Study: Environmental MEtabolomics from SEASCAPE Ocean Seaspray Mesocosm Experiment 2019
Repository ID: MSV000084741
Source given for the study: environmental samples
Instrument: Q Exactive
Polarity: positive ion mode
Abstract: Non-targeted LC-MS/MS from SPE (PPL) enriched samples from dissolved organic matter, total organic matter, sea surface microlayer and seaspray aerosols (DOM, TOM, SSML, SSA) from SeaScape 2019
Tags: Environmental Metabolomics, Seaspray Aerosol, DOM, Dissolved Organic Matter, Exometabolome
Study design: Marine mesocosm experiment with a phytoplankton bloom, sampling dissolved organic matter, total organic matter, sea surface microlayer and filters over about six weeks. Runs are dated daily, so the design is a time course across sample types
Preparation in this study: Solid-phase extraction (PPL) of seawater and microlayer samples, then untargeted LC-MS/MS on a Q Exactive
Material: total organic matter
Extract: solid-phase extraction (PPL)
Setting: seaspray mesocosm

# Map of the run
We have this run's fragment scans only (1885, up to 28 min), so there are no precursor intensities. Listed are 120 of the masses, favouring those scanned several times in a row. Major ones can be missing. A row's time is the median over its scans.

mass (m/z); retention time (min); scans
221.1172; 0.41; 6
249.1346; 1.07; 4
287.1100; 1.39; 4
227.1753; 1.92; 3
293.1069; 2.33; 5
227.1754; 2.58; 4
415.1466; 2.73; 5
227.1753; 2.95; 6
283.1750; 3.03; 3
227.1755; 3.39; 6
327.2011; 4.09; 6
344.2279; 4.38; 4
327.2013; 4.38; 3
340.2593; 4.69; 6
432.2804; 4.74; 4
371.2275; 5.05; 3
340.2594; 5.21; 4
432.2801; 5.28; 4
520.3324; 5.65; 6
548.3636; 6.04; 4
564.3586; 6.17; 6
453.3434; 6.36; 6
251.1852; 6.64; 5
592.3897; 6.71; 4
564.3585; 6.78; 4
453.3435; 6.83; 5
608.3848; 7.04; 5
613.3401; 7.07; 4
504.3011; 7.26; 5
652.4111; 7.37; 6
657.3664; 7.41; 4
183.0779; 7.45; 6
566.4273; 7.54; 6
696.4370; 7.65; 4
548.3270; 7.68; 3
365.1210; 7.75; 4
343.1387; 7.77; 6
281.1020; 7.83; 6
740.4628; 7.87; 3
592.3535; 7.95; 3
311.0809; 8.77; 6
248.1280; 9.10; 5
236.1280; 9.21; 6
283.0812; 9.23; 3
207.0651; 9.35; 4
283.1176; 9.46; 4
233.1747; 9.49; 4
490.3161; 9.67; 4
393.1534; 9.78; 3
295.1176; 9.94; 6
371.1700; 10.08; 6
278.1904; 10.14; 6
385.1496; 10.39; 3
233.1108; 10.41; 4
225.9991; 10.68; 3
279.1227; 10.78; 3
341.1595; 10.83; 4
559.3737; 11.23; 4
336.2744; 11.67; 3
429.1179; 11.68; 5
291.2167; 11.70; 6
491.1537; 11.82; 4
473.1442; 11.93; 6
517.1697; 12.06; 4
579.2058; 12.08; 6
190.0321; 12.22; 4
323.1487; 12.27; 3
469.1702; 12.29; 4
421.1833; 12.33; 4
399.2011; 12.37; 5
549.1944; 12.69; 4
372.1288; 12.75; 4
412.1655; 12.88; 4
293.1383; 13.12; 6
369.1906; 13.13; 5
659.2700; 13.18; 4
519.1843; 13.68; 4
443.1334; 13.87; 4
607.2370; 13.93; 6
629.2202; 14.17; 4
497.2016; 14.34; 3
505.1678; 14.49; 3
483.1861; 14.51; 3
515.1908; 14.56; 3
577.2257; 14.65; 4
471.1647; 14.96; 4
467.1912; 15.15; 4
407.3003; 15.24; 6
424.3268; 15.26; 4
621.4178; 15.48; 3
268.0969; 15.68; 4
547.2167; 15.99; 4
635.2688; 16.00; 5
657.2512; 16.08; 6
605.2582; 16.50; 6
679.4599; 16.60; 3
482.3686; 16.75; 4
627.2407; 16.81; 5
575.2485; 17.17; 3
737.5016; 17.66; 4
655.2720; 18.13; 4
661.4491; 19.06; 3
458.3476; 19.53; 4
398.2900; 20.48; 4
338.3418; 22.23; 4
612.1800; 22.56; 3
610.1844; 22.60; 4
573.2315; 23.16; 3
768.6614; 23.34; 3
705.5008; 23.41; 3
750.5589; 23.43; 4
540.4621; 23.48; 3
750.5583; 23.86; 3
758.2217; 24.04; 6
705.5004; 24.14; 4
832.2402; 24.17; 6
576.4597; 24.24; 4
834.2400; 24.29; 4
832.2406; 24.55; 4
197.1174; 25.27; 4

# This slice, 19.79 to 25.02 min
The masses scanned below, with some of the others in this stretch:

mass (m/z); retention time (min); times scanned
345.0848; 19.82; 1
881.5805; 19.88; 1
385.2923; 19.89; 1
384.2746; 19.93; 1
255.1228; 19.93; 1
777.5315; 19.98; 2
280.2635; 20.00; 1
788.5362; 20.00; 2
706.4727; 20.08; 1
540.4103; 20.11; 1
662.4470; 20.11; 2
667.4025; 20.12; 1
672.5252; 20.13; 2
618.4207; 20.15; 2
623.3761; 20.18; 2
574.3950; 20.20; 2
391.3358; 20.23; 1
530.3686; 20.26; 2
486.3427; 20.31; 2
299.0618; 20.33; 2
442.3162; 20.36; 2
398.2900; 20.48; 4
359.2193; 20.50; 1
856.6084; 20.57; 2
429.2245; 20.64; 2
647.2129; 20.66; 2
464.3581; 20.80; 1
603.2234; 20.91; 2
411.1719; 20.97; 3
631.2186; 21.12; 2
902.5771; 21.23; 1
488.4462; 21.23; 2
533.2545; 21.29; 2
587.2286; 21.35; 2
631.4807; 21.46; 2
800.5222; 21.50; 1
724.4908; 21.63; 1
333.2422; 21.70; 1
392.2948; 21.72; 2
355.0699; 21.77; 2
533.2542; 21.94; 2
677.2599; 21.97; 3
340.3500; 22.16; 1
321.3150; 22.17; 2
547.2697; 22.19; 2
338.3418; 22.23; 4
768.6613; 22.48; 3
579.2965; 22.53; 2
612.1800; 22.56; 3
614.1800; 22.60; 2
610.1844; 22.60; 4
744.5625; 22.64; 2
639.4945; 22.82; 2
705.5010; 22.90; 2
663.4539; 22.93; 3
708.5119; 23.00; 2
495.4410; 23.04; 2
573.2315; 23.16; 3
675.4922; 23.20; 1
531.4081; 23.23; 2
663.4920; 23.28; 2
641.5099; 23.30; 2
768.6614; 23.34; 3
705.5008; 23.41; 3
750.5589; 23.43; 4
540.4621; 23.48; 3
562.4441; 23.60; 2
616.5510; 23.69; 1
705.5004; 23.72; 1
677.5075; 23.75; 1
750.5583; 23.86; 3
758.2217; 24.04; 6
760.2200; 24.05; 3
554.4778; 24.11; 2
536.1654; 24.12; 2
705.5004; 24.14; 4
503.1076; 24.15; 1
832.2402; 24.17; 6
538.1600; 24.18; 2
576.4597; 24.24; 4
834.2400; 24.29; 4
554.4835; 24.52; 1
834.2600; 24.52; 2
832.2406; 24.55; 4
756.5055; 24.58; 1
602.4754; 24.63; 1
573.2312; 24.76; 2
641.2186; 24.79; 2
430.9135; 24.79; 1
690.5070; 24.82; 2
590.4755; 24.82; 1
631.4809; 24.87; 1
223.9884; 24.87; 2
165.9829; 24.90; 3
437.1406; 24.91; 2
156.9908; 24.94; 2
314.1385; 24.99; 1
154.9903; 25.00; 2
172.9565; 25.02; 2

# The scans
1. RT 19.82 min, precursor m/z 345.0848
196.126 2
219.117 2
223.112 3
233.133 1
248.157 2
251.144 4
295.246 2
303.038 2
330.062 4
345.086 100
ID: Mass differences fit C3H6 to 303.038. No formula scored well. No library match.

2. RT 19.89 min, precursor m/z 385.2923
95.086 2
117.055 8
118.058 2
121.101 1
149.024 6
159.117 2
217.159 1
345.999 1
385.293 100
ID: Tentatively 3,6,9,12-Tetraoxatetracosan-1-ol, CCCCCCCCCCCCOCCOCCOCCOCCO or a related isomer (C20H42O5, [M+Na]+). (p = 0.70). Class: Organooxygen compounds. Another ion of the same compound would help confirm this.
Peaks:
  95.086 = C7H11+
  117.055 = C5H9O3+
  121.101 = C9H13+
  159.117 = C12H15+
  385.293 = precursor

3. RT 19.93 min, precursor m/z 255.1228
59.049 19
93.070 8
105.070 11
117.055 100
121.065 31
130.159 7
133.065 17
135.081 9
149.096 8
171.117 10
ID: Composition C13H19O5+; not identified further. A better scan would help confirm this. (p = 0.96).
Peaks:
  59.049 = C3H7O+
  93.070 = C7H9+
  105.070 = C8H9+
  117.055 = C5H9O3+
  121.065 = C8H9O+
  133.065 = C9H9O+
  135.081 = C9H11O+
  149.096 = C10H13O+

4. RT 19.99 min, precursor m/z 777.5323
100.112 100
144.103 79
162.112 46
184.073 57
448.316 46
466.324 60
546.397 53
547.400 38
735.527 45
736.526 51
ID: Small ions: 162.112 C7H16NO3+, 100.112 C6H14N+. No formula scored well. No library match.

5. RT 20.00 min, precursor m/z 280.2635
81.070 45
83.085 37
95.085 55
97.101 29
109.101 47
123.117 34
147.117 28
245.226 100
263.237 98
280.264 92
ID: Likely the lipid FA 18:2 amide (C18H33NO, [M+H]+). (p = 0.71).
Peaks:
  81.070 = C6H9+
  83.085 = C6H11+
  95.085 = C7H11+
  97.101 = C7H13+
  109.101 = C8H13+
  123.117 = C9H15+
  147.117 = C11H15+
  245.226 = C18H29+
  263.237 = C18H31O+
  280.264 = precursor

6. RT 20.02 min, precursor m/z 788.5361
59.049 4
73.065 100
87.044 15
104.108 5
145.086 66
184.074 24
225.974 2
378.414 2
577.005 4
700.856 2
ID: Small ions: 145.086 C7H13O3+, 87.044 C4H7O2+, 73.065 C4H9O+. No formula scored well. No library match.

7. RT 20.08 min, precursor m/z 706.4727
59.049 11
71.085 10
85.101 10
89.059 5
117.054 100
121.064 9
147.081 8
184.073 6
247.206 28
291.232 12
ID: [M+NH4]+ of C36H64O12; best candidate, uncertain: CCCCCCCCCc1ccc(OCCOCCOCCOCCOCCOCCOCCOCCOCCOCC(=O)OC)cc1. (p = 0.63). Class: Phenol ethers.
Ranked candidates for C36H64O12 [M+NH4]+:
  CCCCCCCCCc1ccc(OCCOCCOCCOCCOCCOCCOCCOCCOCCOCC(=O)OC)cc1, p=63%
  CCCCCCCCCc1ccc(OCCOCCOCCOCCOCCOCCOCCOCCOCCOCCC(=O)O)cc1, p=6%
  not listed, p=31%
Peaks:
  59.049 = C3H7O+
  71.085 = C5H11+
  85.101 = C6H13+
  89.059 = C4H9O2+
  117.054 = C5H9O3+
  121.064 = C8H9O+
  147.081 = C10H11O+
  247.206 = C17H27O+
  291.232 = C19H31O2+

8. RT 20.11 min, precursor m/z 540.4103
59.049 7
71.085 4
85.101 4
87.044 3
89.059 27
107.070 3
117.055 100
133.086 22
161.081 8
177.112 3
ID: Likely CCCCCCCCCCCCOCCOCCOCCOCCOCCOCCOCC(=O)OC or a close isomer (C27H54O9, [M+NH4]+). (p = 0.76).
Peaks:
  59.049 = C3H7O+
  85.101 = C6H13+
  89.059 = C4H9O2+
  117.055 = C5H9O3+
  133.086 = C6H13O3+
  161.081 = C7H13O4+

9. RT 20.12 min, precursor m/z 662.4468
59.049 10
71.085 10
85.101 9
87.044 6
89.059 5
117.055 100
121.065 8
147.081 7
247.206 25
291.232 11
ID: Tentatively CCCCCCCCCc1ccc(OCCOCCOCCOCCOCCOCCOCCOCCOCC(=O)OC)cc1 or a related isomer (C34H60O11, [M+NH4]+). (p = 0.53).
Ranked candidates for C34H60O11 [M+NH4]+:
  CCCCCCCCCc1ccc(OCCOCCOCCOCCOCCOCCOCCOCCOCC(=O)OC)cc1, p=40%
  CCCCCCCCCc1ccc(OCCOCCOCCOCCOCCOCCOCCOCCOCCC(=O)O)cc1, p=5%
  CCC(C)(C)CC(C)(C)c1ccc(OCCOCCOCCOCCOCCOCCOCCOCCOCC(=O)OC)cc1 (in silico), p=3%
  not listed, p=52%
Peaks:
  59.049 = C3H7O+
  71.085 = C5H11+
  85.101 = C6H13+
  87.044 = C4H7O2+
  89.059 = C4H9O2+
  117.055 = C5H9O3+
  121.065 = C8H9O+
  147.081 = C10H11O+
  247.206 = C17H27O+
  291.232 = C19H31O2+

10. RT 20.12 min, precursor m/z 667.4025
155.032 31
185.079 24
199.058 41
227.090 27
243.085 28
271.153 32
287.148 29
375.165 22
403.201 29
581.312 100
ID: Appears at about the same time as scan 9, and the two masses fit one molecule, C34H60O11, as [M+NH4]+ there and [M+Na]+ here. The ion is then C34H60NaO11+.
Peaks:
  155.032 = C5H8NaO4+
  185.079 = C7H14NaO4+
  199.058 = C7H12NaO5+
  227.090 = C9H16NaO5+
  243.085 = C9H16NaO6+
  271.153 = C14H23O5+
  287.148 = C14H23O6+
  375.165 = C17H27O9+

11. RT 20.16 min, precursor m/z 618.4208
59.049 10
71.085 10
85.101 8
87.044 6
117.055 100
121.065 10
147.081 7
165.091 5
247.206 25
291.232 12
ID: Tentatively CCCCCCCCCc1ccc(OCCOCCOCCOCCOCCOCCOCCOCC(=O)OC)cc1 or a related isomer (C32H56O10, [M+NH4]+). (p = 0.53). Class: Phenol ethers.
Ranked candidates for C32H56O10 [M+NH4]+:
  CCCCCCCCCc1ccc(OCCOCCOCCOCCOCCOCCOCCOCC(=O)OC)cc1, p=35%
  CCCCCCCCCc1ccc(OCCOCCOCCOCCOCCOCCOCCOCCC(=O)O)cc1, p=7%
  not listed, p=58%
Peaks:
  59.049 = C3H7O+
  71.085 = C5H11+
  85.101 = C6H13+
  87.044 = C4H7O2+
  117.055 = C5H9O3+
  121.065 = C8H9O+
  147.081 = C10H11O+
  165.091 = C10H13O2+
  247.206 = C17H27O+
  291.232 = C19H31O2+

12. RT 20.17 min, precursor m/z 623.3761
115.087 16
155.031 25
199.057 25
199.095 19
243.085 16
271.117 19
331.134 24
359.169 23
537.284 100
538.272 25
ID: Comes out with scan 11, and the two masses fit one molecule, C32H56O10, as [M+NH4]+ there and [M+Na]+ here. The ion is then C32H56NaO10+.

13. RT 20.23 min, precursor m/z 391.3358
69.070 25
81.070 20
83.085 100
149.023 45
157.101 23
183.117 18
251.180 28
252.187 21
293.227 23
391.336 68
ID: Small ions: 157.101 C12H13+, 83.085 C6H11+, 81.070 C6H9+, 69.070 C5H9+. No formula scored well. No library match.

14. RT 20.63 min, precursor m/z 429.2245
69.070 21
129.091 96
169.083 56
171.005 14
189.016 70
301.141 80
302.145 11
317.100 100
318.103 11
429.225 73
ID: C23H34NaO6+; most likely C23H34O6 as [M+Na]+. No structure assigned. (p = 0.99).
Peaks:
  69.070 = C5H9+
  129.091 = C7H13O2+
  169.083 = C7H14NaO3+
  189.016 = C8H6NaO4+
  301.141 = C16H22NaO4+
  317.100 = C15H18NaO6+
  429.225 = precursor

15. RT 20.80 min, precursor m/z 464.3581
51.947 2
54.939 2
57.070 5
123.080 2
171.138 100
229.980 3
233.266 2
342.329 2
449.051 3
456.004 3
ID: Composition C24H50NO7+; not identified further. (p = 0.95).
Ranked candidates for C24H46O7 [M+NH4]+:
  Tetraethylene glycol di(2-ethylhexanoate), CCCCC(CC)C(=O)OCCOCCOCCOCCOC(=O)C(CC)CCCC, p=16%
  CCCCCCCC(=O)OCCOCCOCCOCCOC(=O)C(CC)CCCC, p=4%
  CC(C)CCCCC(=O)OCCOCCOCCOCCOC(=O)CCCCC(C)C, p=4%
  2-[2-[2-(2-octanoyloxyethoxy)ethoxy]ethoxy]ethyl octanoate, CCCCCCCC(=O)OCCOCCOCCOCCOC(=O)CCCCCCC, p=3%
  not listed, p=73%
Peaks:
  57.070 = C4H9+
  171.138 = C10H19O2+

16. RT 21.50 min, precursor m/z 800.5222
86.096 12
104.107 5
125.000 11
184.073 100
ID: [M+H]+ of PC 38:9, C46H74NO8P (rule-based lipid annotation).
Peaks:
  86.096 = C5H12N+
  104.107 = C5H14NO+
  125.000 = C2H6O4P+
  184.073 = C5H15NO4P+

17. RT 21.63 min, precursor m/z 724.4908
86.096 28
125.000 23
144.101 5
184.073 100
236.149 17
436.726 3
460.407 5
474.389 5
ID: Level 3: PC 32:5 | C40H70NO8P | [M+H]+. Sum composition; the individual chains are not resolved.
Peaks:
  86.096 = C5H12N+
  125.000 = C2H6O4P+
  144.101 = C7H14NO2+
  184.073 = C5H15NO4P+
  236.149 = C10H22NO5+

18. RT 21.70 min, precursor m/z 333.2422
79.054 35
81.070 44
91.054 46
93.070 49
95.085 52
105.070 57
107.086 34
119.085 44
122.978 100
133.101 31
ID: Composition C21H33O3+; not identified further. (p = 1.00).
Peaks:
  79.054 = C6H7+
  81.070 = C6H9+
  91.054 = C7H7+
  93.070 = C7H9+
  95.085 = C7H11+
  105.070 = C8H9+
  107.086 = C8H11+
  119.085 = C9H11+
  133.101 = C10H13+

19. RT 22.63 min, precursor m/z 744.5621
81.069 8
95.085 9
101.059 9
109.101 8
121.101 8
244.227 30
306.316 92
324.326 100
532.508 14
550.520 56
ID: C41H78NO10+; most likely C41H77NO10 as [M+H]+. No structure assigned. (p = 0.89).
Peaks:
  81.069 = C6H9+
  95.085 = C7H11+
  101.059 = C5H9O2+
  109.101 = C8H13+
  121.101 = C9H13+
  244.227 = C14H30NO2+
  306.316 = C21H40N+
  324.326 = C21H42NO+
  532.508 = C35H66NO2+
  550.520 = C35H68NO3+

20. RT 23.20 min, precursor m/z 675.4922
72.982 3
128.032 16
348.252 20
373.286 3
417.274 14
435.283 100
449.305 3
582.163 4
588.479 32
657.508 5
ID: C37H68N2NaO7+; most likely C37H68N2O7 as [M+Na]+. No structure assigned. (p = 0.93).
Ranked candidates for C37H68N2O7 [M+Na]+:
  CC(C)CCCCCCCC=CCCC(=O)OC(CCCCCCCCCCCC(C)C)CC(=O)NCC(=O)NC(CO)C(=O)O, p=48%
  CCCCCC=CCCCCCCCC(=O)OC(CCCCCCCC)CCCCCCCC(=O)NCC(=O)NC(CO)C(=O)O, p=14%
  CCCCCC=CCCCCCCCC(=O)OC(CCCCCCC)CCCCCCCCC(=O)NCC(=O)NC(CO)C(=O)O (in silico), p=4%
  not listed, p=34%
Peaks:
  128.032 = C3H7NNaO3+
  348.252 = C21H34NO3+
  435.283 = C22H40N2NaO5+

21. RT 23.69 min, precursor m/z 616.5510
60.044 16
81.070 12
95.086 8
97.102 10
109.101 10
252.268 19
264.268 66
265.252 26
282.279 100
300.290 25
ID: A weak lead: Cer 36:0;O5, C36H73NO6, [M+H]+. (p = 0.86).
Peaks:
  60.044 = C2H6NO+
  81.070 = C6H9+
  95.086 = C7H11+
  97.102 = C7H13+
  109.101 = C8H13+
  252.268 = C17H34N+
  264.268 = C18H34N+
  265.252 = C18H33O+
  282.279 = C18H36NO+
  300.290 = C18H38NO2+

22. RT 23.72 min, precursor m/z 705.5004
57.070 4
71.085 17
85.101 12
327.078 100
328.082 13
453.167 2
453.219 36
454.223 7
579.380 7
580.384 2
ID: Best ion formula, uncertain: C45H70O4P+. (p = 0.67). Class: Organic phosphoric acids and derivatives.
Ranked candidates for C45H69O4P [M+H]+:
  tris(2-nonylphenyl) phosphate, CCCCCCCCCc1ccccc1OP(=O)(Oc1ccccc1CCCCCCCCC)Oc1ccccc1CCCCCCCCC, p=9%
  tris[2-(7-methyloctyl)phenyl] phosphate, CC(C)CCCCCCc1ccccc1OP(=O)(Oc1ccccc1CCCCCCC(C)C)Oc1ccccc1CCCCCCC(C)C, p=7%
  tris(4-nonylphenyl) phosphate, CCCCCCCCCc1ccc(OP(=O)(Oc2ccc(CCCCCCCCC)cc2)Oc2ccc(CCCCCCCCC)cc2)cc1, p=7%
  CCCCCCC(C)(C)c1ccc(OP(=O)(Oc2ccc(C(C)(C)CCCCCC)cc2)Oc2ccc(C(C)(C)CCCCCC)cc2)cc1 (in silico), p=4%
  not listed, p=73%
Peaks:
  57.070 = C4H9+
  71.085 = C5H11+
  85.101 = C6H13+
  327.078 = C18H16O4P+
  453.219 = C27H34O4P+

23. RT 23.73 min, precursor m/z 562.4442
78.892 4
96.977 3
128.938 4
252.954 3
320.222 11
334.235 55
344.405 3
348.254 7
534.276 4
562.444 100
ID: C32H61NNaO5+; most likely C32H61NO5 as [M+Na]+. No structure assigned. (p = 0.90). Class: Carboxylic acids and derivatives. A better scan would help confirm this.
Ranked candidates for C32H61NO5 [M+Na]+:
  2-(8-pentadecanoyloxypentadecanoylamino)acetic acid, CCCCCCCCCCCCCCC(=O)OC(CCCCCCC)CCCCCCC(=O)NCC(=O)O, p=10%
  2-(8-tetradecanoyloxyhexadecanoylamino)acetic acid, CCCCCCCCCCCCCC(=O)OC(CCCCCCCC)CCCCCCC(=O)NCC(=O)O, p=6%
  CC(C)CCCCCCCCCCCC(=O)OC(CCCCCCCCCC(C)C)CC(=O)NCC(=O)O, p=5%
  CC(C)CCCCCCCCCCCC(CC(=O)NCC(=O)O)OC(=O)CCCCCCCCCC(C)C (in silico), p=4%
  CCCCCCCCCCCCCC(=O)OC(CCCCCCCCCCCCC)CC(=O)NCC(=O)O (in silico), p=3%
  not listed, p=72%
Peaks:
  334.235 = C18H33NNaO3+
  562.444 = precursor

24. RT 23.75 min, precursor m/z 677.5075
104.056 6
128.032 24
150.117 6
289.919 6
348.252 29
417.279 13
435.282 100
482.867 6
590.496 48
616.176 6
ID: Tentatively CC(C)CCCCCCCCCCCC(=O)OC(CCCCCCCCCCCC(C)C)CC(=O)NCC(=O)NC(CO)C(=O)O or a related isomer (C37H70N2O7, [M+Na]+). (p = 0.52).
Ranked candidates for C37H70N2O7 [M+Na]+:
  CC(C)CCCCCCCCCCCC(=O)OC(CCCCCCCCCCCC(C)C)CC(=O)NCC(=O)NC(CO)C(=O)O, p=41%
  NAGlySer 15:0/17:0, CCCCCCCCCCCCCCC(=O)OC(CCCCCCCC)CCCCCCCC(=O)NCC(=O)NC(CO)C(=O)O, p=6%
  not listed, p=53%
Peaks:
  128.032 = C3H7NNaO3+
  348.252 = C21H34NO3+
  435.282 = C22H40N2NaO5+

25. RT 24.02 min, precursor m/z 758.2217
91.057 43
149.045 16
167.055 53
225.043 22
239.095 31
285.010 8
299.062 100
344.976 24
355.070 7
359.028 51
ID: Likely siloxane background ion. (p = 0.95)

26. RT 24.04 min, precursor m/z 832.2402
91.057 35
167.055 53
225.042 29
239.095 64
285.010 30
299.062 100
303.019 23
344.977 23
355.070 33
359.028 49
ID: Likely siloxane background ion. (p = 0.95)

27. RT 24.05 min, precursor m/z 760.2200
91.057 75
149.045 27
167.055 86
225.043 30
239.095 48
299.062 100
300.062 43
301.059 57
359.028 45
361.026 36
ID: Likely siloxane background ion. (p = 0.95)

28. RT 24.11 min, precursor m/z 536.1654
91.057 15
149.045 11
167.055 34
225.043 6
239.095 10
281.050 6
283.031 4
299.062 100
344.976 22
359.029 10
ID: Likely siloxane background ion. (p = 0.95)

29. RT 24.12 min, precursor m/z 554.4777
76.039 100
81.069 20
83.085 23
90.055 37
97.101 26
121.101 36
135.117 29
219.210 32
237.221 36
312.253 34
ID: C33H64NO5+; most likely C33H63NO5 as [M+H]+. No structure assigned. (p = 0.96).
Ranked candidates for C33H63NO5 [M+H]+:
  Topostin B-553, CCCCCCCCCCCCCC(CC(=O)NCC(=O)O)OC(=O)CCCCCCCCCCCC(C)C, p=15%
  CC(C)CCCCCCCCCCCC(=O)OC(CCCCCCCCCCC(C)C)CC(=O)NCC(=O)O, p=12%
  not listed, p=73%
Peaks:
  76.039 = C2H6NO2+
  81.069 = C6H9+
  83.085 = C6H11+
  90.055 = C3H8NO2+
  97.101 = C7H13+
  121.101 = C9H13+
  135.117 = C10H15+
  219.210 = C16H27+
  237.221 = C16H29O+
  312.253 = C18H34NO3+

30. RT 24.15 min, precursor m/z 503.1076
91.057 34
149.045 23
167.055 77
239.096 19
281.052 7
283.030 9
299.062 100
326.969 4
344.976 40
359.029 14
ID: Likely siloxane background ion. (p = 0.95)

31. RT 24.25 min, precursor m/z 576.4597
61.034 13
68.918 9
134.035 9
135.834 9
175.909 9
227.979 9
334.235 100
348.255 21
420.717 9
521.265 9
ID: C33H63NNaO5+; most likely C33H63NO5 as [M+Na]+. No structure assigned. (p = 0.93). Class: Carboxylic acids and derivatives. A better scan would help confirm this.
Ranked candidates for C33H63NO5 [M+Na]+:
  Topostin B-553, CCCCCCCCCCCCCC(CC(=O)NCC(=O)O)OC(=O)CCCCCCCCCCCC(C)C, p=26%
  NAGly 15:0/16:0, CCCCCCCCCCCCCCC(=O)OC(CCCCCCCC)CCCCCCC(=O)NCC(=O)O, p=24%
  CC(C)CCCCCCCCCCCC(=O)OC(CCCCCCCCCCC(C)C)CC(=O)NCC(=O)O, p=7%
  CC(C)CCCCCCCCCCCC(CC(=O)NCC(=O)O)OC(=O)CCCCCCCCCCC(C)C, p=5%
  not listed, p=38%
Peaks:
  334.235 = C18H33NNaO3+

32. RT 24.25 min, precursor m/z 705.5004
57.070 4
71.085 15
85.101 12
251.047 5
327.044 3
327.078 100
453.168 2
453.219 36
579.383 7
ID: Best ion formula, uncertain: C45H70O4P+. (p = 0.67). Class: Organic phosphoric acids and derivatives.
Ranked candidates for C45H69O4P [M+H]+:
  tris(2-nonylphenyl) phosphate, CCCCCCCCCc1ccccc1OP(=O)(Oc1ccccc1CCCCCCCCC)Oc1ccccc1CCCCCCCCC, p=9%
  tris[2-(7-methyloctyl)phenyl] phosphate, CC(C)CCCCCCc1ccccc1OP(=O)(Oc1ccccc1CCCCCCC(C)C)Oc1ccccc1CCCCCCC(C)C, p=7%
  tris(4-nonylphenyl) phosphate, CCCCCCCCCc1ccc(OP(=O)(Oc2ccc(CCCCCCCCC)cc2)Oc2ccc(CCCCCCCCC)cc2)cc1, p=7%
  CCCCCCC(C)(C)c1ccc(OP(=O)(Oc2ccc(C(C)(C)CCCCCC)cc2)Oc2ccc(C(C)(C)CCCCCC)cc2)cc1 (in silico), p=4%
  not listed, p=73%
Peaks:
  57.070 = C4H9+
  71.085 = C5H11+
  85.101 = C6H13+
  251.047 = C12H12O4P+
  327.078 = C18H16O4P+
  453.219 = C27H34O4P+

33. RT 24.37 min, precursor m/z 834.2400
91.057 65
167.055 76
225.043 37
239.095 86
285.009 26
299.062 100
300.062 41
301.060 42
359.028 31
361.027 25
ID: Likely siloxane background ion. A better scan would help confirm this. (p = 0.93)

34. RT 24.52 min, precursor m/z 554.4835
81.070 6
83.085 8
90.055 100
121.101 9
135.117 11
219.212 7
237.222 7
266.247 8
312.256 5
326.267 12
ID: Small ions: 135.117 C10H15+, 121.101 C9H13+, 90.055 C3H8NO2+, 83.085 C6H11+, 81.070 C6H9+. No formula scored well. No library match.

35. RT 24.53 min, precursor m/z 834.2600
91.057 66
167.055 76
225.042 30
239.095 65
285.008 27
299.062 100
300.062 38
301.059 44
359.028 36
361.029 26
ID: Likely siloxane background ion. (p = 0.95)

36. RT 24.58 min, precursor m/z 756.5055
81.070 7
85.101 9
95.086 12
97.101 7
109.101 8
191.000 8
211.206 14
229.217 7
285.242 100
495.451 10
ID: Small ions: 109.101 C8H13+, 97.101 C7H13+, 95.086 C7H11+, 85.101 C6H13+, 81.070 C6H9+. No formula scored well. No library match.

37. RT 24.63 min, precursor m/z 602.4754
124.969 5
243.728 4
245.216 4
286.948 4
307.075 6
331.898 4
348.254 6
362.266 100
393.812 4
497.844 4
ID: C35H65NNaO5+; most likely C35H65NO5 as [M+Na]+. No structure assigned. (p = 0.92). Class: Carboxylic acids and derivatives. A better scan would help confirm this.
Ranked candidates for C35H65NO5 [M+Na]+:
  2-[9-[(Z)-pentadec-9-enoyl]oxyoctadecanoylamino]acetic acid, CCCCCC=CCCCCCCCC(=O)OC(CCCCCCCCC)CCCCCCCC(=O)NCC(=O)O, p=15%
  COC(=O)CNC(=O)CC(CCCCCCCCCCCC(C)C)OC(=O)CCC=CCCCCCCCC(C)C, p=11%
  CC(C)CCCCCCCC=CCCC(=O)OC(CCCCCCCCCCCCC(C)C)CC(=O)NCC(=O)O (in silico), p=4%
  not listed, p=70%
Peaks:
  348.254 = C21H34NO3+
  362.266 = C20H37NNaO3+

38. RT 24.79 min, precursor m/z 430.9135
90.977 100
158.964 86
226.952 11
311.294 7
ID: Likely salt cluster ion. (p = 0.84)

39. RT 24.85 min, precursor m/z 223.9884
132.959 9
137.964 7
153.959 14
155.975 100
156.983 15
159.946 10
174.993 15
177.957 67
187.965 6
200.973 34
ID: Likely inorganic or metal-containing ion. (p = 0.80)

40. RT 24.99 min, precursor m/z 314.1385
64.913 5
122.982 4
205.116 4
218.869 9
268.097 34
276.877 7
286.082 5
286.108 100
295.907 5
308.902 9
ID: Mass differences fit C2H4 to 286.108, C2H6O to 268.097. Formula candidates: C18H20NO4+ 0.45. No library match.

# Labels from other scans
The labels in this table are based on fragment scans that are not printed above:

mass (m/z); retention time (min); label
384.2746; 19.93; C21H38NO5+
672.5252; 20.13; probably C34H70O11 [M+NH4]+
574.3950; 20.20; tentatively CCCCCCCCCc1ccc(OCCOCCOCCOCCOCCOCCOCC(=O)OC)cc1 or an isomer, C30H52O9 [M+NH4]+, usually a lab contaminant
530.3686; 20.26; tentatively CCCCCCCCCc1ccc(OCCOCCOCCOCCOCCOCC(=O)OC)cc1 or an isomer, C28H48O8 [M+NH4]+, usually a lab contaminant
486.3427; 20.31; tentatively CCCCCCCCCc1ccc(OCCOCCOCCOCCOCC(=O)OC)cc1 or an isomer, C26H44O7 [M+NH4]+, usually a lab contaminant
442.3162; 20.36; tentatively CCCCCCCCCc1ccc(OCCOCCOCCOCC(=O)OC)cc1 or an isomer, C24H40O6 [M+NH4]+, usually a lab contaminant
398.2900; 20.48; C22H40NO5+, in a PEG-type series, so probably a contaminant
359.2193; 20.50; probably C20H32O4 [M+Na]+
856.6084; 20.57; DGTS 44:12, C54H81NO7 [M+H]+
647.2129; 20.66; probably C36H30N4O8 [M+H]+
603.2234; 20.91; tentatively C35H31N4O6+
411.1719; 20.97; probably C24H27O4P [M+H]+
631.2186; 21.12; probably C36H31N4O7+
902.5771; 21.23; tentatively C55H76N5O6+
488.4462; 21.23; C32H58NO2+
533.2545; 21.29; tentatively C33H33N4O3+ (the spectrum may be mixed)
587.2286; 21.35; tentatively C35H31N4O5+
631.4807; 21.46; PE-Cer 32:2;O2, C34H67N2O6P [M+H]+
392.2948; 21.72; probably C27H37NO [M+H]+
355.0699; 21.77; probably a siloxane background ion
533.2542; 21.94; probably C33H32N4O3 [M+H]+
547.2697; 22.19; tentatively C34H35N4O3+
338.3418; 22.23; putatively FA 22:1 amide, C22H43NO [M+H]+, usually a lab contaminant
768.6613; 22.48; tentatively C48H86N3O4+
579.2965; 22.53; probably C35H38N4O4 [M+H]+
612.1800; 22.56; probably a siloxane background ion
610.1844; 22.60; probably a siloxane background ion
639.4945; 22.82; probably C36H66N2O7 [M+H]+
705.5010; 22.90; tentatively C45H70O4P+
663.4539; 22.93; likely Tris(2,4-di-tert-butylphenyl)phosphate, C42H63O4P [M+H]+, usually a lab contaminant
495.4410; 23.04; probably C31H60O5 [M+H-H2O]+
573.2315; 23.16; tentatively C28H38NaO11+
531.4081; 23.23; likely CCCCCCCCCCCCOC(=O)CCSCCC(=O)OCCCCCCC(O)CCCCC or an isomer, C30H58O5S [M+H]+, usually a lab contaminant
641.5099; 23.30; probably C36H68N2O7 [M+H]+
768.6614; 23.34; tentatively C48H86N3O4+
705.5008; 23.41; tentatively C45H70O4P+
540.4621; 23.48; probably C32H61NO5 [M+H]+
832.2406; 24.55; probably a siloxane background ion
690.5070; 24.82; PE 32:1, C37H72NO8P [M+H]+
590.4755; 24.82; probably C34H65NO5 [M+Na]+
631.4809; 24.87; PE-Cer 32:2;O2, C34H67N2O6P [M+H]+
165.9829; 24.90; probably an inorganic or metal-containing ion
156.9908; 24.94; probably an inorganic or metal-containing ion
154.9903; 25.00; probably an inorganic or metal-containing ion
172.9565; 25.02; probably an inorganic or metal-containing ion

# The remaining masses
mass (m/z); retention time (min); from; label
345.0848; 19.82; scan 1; unlabelled
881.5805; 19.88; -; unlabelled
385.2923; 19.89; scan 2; tentatively 3,6,9,12-Tetraoxatetracosan-1-ol or an isomer, C20H42O5 [M+Na]+, usually a lab contaminant
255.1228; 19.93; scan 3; probably C13H19O5+
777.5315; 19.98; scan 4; unlabelled
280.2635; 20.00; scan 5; likely FA 18:2 amide, C18H33NO [M+H]+
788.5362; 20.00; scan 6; unlabelled
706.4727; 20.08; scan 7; tentatively CCCCCCCCCc1ccc(OCCOCCOCCOCCOCCOCCOCCOCCOCCOCC(=O)OC)cc1, C36H64O12 [M+NH4]+, usually a lab contaminant
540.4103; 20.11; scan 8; likely CCCCCCCCCCCCOCCOCCOCCOCCOCCOCCOCC(=O)OC or an isomer, C27H54O9 [M+NH4]+, usually a lab contaminant
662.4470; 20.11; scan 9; tentatively CCCCCCCCCc1ccc(OCCOCCOCCOCCOCCOCCOCCOCCOCC(=O)OC)cc1 or an isomer, C34H60O11 [M+NH4]+, usually a lab contaminant
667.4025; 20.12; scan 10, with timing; probably [M+Na]+ of the molecule that gives 662.4470 (C34H60O11), usually a lab contaminant
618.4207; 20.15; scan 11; tentatively CCCCCCCCCc1ccc(OCCOCCOCCOCCOCCOCCOCCOCC(=O)OC)cc1 or an isomer, C32H56O10 [M+NH4]+, usually a lab contaminant
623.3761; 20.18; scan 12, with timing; probably [M+Na]+ of the molecule that gives 618.4207 (C32H56O10), usually a lab contaminant
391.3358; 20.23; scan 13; unlabelled
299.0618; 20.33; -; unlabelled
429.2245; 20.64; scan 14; probably C23H34O6 [M+Na]+
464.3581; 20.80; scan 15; C24H50NO7+
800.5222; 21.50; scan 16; PC 38:9, C46H74NO8P [M+H]+
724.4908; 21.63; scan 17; PC 32:5, C40H70NO8P [M+H]+
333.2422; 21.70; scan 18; C21H33O3+
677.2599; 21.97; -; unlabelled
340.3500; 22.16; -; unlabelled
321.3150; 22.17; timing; probably [M+H-NH3]+ of the molecule that gives 338.3418 (putatively FA 22:1 amide), usually a lab contaminant
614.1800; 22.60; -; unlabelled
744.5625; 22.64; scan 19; probably C41H77NO10 [M+H]+
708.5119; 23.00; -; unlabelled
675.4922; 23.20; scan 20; probably C37H68N2O7 [M+Na]+
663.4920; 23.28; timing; probably [M+Na]+ of the molecule that gives 641.5099 (C36H68N2O7)
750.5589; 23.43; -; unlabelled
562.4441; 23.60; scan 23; probably C32H61NO5 [M+Na]+
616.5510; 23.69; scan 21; tentatively Cer 36:0;O5, C36H73NO6 [M+H]+
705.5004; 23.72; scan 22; tentatively C45H70O4P+
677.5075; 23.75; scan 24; tentatively CC(C)CCCCCCCCCCCC(=O)OC(CCCCCCCCCCCC(C)C)CC(=O)NCC(=O)NC(CO)C(=O)O or an isomer, C37H70N2O7 [M+Na]+
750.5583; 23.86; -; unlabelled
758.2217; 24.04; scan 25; probably a siloxane background ion
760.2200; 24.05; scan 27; probably a siloxane background ion
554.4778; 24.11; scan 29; probably C33H63NO5 [M+H]+
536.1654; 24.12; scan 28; probably a siloxane background ion
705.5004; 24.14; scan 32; tentatively C45H70O4P+
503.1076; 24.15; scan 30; probably a siloxane background ion
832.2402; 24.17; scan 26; probably a siloxane background ion
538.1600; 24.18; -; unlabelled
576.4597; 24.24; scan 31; probably C33H63NO5 [M+Na]+
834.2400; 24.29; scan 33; probably a siloxane background ion
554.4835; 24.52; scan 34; unlabelled
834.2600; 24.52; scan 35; probably a siloxane background ion
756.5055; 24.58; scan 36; unlabelled
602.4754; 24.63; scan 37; probably C35H65NO5 [M+Na]+
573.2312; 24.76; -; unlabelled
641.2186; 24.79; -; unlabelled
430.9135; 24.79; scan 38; probably a salt cluster ion
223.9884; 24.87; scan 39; probably an inorganic or metal-containing ion
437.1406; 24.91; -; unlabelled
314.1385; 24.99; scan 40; unlabelled

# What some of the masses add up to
- At 20.11 min, 2 masses probably come from one molecule, tentatively CCCCCCCCCc1ccc(OCCOCCOCCOCCOCCOCCOCCOCCOCC(=O)OC)cc1 or an isomer (C34H60O11), usually a lab contaminant: 662.4470 [M+NH4]+ and 667.4025 [M+Na]+.
- At 20.15 min, 2 masses probably come from one molecule, tentatively CCCCCCCCCc1ccc(OCCOCCOCCOCCOCCOCCOCCOCC(=O)OC)cc1 or an isomer (C32H56O10), usually a lab contaminant: 618.4207 [M+NH4]+ and 623.3761 [M+Na]+.
- At 22.23 min, 2 masses probably come from one molecule, putatively FA 22:1 amide (C22H43NO), usually a lab contaminant: 338.3418 [M+H]+ and 321.3150 [M+H-NH3]+.
- At 23.30 min, 2 masses probably come from one molecule, C36H68N2O7: 641.5099 [M+H]+ and 663.4920 [M+Na]+.